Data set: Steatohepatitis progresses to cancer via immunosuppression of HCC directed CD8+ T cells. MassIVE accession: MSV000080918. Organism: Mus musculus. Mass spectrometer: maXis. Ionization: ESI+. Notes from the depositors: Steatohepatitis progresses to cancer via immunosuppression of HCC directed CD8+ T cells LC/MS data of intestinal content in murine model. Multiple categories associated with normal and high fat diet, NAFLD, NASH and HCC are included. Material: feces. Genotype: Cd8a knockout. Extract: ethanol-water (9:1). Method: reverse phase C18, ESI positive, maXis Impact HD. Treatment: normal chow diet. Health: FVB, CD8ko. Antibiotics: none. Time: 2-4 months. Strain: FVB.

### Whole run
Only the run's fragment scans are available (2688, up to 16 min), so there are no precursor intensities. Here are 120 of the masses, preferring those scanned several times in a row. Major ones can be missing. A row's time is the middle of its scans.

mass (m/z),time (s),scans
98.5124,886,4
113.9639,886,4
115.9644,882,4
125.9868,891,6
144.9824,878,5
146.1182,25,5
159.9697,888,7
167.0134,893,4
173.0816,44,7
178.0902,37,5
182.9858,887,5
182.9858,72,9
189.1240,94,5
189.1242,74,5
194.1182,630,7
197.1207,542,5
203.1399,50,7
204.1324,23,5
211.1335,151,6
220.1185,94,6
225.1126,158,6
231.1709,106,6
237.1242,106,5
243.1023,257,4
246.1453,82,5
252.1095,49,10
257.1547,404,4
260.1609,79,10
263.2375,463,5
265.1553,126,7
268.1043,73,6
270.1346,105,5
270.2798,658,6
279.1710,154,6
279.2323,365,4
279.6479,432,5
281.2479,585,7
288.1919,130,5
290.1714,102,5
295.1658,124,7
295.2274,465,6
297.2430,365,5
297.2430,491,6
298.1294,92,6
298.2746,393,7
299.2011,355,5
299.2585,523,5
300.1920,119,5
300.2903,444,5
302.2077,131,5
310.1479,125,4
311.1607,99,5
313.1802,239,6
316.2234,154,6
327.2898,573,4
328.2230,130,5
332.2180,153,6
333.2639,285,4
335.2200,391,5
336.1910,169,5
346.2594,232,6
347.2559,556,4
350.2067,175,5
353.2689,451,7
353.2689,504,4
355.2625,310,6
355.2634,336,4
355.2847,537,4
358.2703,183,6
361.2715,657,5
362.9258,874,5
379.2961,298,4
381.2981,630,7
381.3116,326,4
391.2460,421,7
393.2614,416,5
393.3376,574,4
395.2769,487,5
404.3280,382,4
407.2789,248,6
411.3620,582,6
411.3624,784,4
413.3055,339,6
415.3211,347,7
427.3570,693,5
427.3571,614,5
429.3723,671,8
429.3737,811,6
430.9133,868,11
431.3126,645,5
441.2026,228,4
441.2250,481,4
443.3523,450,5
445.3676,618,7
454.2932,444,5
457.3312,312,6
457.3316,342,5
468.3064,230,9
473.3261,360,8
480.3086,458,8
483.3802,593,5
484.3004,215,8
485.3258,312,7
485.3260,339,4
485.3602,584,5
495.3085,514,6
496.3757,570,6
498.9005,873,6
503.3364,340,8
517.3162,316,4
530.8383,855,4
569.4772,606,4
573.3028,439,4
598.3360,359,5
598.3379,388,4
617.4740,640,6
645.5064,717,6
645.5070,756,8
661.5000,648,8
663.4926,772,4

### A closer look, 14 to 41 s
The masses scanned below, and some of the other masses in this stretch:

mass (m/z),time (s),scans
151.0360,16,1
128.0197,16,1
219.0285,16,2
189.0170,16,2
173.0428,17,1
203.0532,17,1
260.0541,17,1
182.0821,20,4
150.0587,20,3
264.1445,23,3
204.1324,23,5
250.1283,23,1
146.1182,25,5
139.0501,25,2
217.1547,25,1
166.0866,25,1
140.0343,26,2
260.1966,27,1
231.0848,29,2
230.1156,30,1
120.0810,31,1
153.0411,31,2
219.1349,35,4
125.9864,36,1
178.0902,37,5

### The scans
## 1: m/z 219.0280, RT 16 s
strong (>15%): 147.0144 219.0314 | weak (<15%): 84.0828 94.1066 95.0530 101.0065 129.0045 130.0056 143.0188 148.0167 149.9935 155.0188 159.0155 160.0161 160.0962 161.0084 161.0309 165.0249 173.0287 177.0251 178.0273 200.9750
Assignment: Likely inorganic or metal-containing ion. This scan alone may not settle the call.

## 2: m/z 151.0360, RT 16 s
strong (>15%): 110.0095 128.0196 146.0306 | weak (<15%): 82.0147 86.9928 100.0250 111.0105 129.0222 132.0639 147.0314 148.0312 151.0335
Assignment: Probably not a sample metabolite as such: magnesium adduct ion, MgC5H7N2O2+.

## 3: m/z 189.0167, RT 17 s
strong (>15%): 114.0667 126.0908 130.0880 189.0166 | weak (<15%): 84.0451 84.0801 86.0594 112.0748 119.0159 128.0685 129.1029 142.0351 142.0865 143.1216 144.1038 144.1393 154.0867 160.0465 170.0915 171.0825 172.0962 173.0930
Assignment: Low-mass fragments fit 84.0451 C4H6NO+. Possible markers: 84.0451 (glutamate or glutamine fragment).

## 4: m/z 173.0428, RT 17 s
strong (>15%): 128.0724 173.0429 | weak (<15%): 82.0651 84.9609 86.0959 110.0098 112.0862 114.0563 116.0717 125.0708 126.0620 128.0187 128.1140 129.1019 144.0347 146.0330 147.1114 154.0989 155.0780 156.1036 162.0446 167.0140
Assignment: Losses from the precursor: HCN to 146.0330.

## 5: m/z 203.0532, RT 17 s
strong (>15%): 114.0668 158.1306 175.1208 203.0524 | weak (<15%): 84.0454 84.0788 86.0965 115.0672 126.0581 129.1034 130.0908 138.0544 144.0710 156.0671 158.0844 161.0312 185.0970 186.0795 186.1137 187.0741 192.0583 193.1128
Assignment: Tentative composition C6H12NaO6+. This spectrum alone may not be enough to confirm it.

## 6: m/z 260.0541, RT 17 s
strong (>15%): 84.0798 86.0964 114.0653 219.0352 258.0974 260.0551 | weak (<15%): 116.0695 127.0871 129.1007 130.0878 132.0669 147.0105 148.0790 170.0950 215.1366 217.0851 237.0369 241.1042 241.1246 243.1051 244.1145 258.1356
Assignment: Tentative composition C6H15NO8P+. This scan alone may not settle the call.

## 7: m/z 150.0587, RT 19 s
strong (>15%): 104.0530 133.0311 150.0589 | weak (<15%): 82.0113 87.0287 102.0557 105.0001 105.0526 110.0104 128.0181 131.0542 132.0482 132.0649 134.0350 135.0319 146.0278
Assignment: [M+H]+ of C5H11NO2S, probably Methionine, CSCCC(N)C(=O)O. Likely class: Carboxylic acids and derivatives. This scan alone may not settle the call.
Candidates for C5H11NO2S [M+H]+, with the chance of each: Methionine, CSCCC(N)C(=O)O 85%; something else 15%
Assigned peaks: 150.0589 precursor; 133.0311 C5H9O2S+ loss of NH3; 104.0530 C4H10NS+ loss of CH2O2; 102.0557 C4H8NO2+ loss of CH4S

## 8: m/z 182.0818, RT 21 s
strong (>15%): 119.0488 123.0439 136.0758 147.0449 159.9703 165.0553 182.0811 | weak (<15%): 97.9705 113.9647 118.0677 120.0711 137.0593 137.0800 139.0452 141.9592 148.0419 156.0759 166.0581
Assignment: [M+H]+ of C9H11NO3, probably Tyrosine, NC(Cc1ccc(O)cc1)C(=O)O. Likely class: Carboxylic acids and derivatives.
Candidates for C9H11NO3 [M+H]+, with the chance of each: Tyrosine, NC(Cc1ccc(O)cc1)C(=O)O 87%; something else 13%
Assigned peaks: 182.0811 precursor; 165.0553 C9H9O3+ loss of NH3; 147.0449 C9H7O2+ loss of H2O + NH3; 136.0758 C8H10NO+ tyrosine immonium; 123.0439 C7H7O2+ loss of C2H5NO; 119.0488 C8H7O+ loss of CH5NO2

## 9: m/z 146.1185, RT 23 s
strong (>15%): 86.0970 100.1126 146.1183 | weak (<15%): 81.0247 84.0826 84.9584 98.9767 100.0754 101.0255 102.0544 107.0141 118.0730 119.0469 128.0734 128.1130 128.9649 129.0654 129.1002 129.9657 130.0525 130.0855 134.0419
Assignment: Tentative composition C7H16NO2+.

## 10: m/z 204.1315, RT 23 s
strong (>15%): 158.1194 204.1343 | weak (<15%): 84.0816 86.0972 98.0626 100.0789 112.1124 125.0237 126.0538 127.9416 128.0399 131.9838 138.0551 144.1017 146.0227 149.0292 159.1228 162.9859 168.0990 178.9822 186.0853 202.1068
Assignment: Unknown.

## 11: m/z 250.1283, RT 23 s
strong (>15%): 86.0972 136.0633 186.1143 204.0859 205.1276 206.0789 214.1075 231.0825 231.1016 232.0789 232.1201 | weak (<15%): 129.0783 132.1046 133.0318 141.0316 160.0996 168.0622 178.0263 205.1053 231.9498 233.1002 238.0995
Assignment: Tentative composition C10H20NO6+. This scan alone may not settle the call.

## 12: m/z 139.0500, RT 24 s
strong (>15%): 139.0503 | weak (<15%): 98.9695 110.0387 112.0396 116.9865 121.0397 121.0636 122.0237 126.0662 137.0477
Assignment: Likely formula C6H6N2O2 ([M+H]+, ion C6H7N2O2+).

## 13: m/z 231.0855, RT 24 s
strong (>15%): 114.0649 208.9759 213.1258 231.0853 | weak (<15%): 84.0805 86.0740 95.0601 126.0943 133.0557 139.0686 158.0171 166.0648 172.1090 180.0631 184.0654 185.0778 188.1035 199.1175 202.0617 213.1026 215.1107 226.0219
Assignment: Low-mass fragments fit 95.0601 C5H7N2+, 84.0805 C5H10N+. Possible markers: 84.0805 (lysine or pipecolate immonium).

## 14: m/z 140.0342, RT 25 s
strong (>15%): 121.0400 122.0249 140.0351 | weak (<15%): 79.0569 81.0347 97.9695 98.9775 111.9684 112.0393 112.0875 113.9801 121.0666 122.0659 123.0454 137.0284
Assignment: Likely formula C6H5NO3 ([M+H]+, ion C6H6NO3+).

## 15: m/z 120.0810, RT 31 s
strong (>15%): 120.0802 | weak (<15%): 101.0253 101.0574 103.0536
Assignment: Composition C8H10N+; not identified further.

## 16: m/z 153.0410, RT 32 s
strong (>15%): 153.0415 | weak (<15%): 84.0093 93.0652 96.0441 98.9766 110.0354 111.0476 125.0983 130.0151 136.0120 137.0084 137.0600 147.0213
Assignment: Likely formula C5H4N4O2 ([M+H]+, ion C5H5N4O2+).

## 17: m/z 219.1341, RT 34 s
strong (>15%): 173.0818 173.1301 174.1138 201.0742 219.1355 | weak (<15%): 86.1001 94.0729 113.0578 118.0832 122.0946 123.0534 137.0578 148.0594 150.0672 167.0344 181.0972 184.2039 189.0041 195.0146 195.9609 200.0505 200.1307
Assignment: Tentative composition C9H19N2O4+.

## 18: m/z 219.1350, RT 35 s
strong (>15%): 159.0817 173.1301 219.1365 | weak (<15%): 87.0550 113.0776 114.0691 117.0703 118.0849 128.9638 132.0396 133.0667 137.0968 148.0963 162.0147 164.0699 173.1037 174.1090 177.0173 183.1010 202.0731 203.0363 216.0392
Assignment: Losses from the precursor: CH2O2 to 173.1301. Low-mass fragments fit 148.0963 C6H14NO3+, 87.0550 C3H7N2O+.

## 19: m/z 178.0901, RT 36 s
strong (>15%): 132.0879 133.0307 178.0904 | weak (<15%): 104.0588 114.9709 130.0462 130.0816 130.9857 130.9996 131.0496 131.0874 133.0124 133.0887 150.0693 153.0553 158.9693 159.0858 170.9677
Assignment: Composition C7H16NO2S+; not identified further.

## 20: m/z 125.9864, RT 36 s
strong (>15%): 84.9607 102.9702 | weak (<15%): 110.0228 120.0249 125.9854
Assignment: Tentative composition C3H6Cl2N+. This scan alone may not settle the call.
Assigned peaks: 84.9607 CH3Cl2+ loss of C2H3N

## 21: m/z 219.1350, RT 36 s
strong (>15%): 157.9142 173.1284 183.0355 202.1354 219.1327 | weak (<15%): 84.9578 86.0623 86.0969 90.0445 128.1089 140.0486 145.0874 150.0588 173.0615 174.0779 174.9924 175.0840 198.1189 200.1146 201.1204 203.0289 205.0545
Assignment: Composition C9H19N2O4+; not identified further. This scan alone may not settle the call.

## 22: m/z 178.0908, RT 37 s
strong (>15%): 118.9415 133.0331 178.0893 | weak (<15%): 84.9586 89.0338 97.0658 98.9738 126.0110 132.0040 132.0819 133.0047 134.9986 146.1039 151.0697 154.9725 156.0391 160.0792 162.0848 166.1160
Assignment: Composition C7H16NO2S+; not identified further. This scan alone may not settle the call.

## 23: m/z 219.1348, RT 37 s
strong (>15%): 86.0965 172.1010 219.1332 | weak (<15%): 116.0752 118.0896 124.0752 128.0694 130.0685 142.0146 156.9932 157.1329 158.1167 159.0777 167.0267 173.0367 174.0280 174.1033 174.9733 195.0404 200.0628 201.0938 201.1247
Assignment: Composition C9H19N2O4+; not identified further. This scan alone may not settle the call.

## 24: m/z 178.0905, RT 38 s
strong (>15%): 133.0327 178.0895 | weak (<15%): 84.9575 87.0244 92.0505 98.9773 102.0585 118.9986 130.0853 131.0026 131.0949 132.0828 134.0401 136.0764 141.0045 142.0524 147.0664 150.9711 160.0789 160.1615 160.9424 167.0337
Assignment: Composition C7H16NO2S+; not identified further. This scan alone may not settle the call.

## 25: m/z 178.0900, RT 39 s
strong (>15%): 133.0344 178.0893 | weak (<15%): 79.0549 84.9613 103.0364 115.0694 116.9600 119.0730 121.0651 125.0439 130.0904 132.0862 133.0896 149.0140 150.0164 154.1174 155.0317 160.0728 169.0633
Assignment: Tentative composition C7H16NO2S+. This scan alone may not settle the call.

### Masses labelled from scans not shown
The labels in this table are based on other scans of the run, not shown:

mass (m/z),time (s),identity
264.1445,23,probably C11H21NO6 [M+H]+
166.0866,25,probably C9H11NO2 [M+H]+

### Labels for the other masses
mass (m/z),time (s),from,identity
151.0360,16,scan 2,probably a magnesium adduct ion
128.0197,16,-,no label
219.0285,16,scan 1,probably an inorganic or metal-containing ion
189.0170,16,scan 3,no label
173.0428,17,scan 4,no label
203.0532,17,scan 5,tentatively C6H12NaO6+
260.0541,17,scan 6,tentatively C6H15NO8P+
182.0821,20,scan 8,"likely Tyrosine, C9H11NO3 [M+H]+"
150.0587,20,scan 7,"likely Methionine, C5H11NO2S [M+H]+"
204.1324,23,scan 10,no label
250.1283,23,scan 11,tentatively C10H20NO6+
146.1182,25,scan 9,tentatively C7H16NO2+
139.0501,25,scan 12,probably C6H6N2O2 [M+H]+
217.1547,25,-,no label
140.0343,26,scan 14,probably C6H5NO3 [M+H]+
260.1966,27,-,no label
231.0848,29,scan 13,no label
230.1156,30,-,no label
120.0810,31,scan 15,probably C8H10N+
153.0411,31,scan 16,probably C5H4N4O2 [M+H]+
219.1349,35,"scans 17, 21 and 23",tentatively C9H19N2O4+
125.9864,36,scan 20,tentatively C3H6Cl2N+
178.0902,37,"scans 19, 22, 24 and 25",probably C7H16NO2S+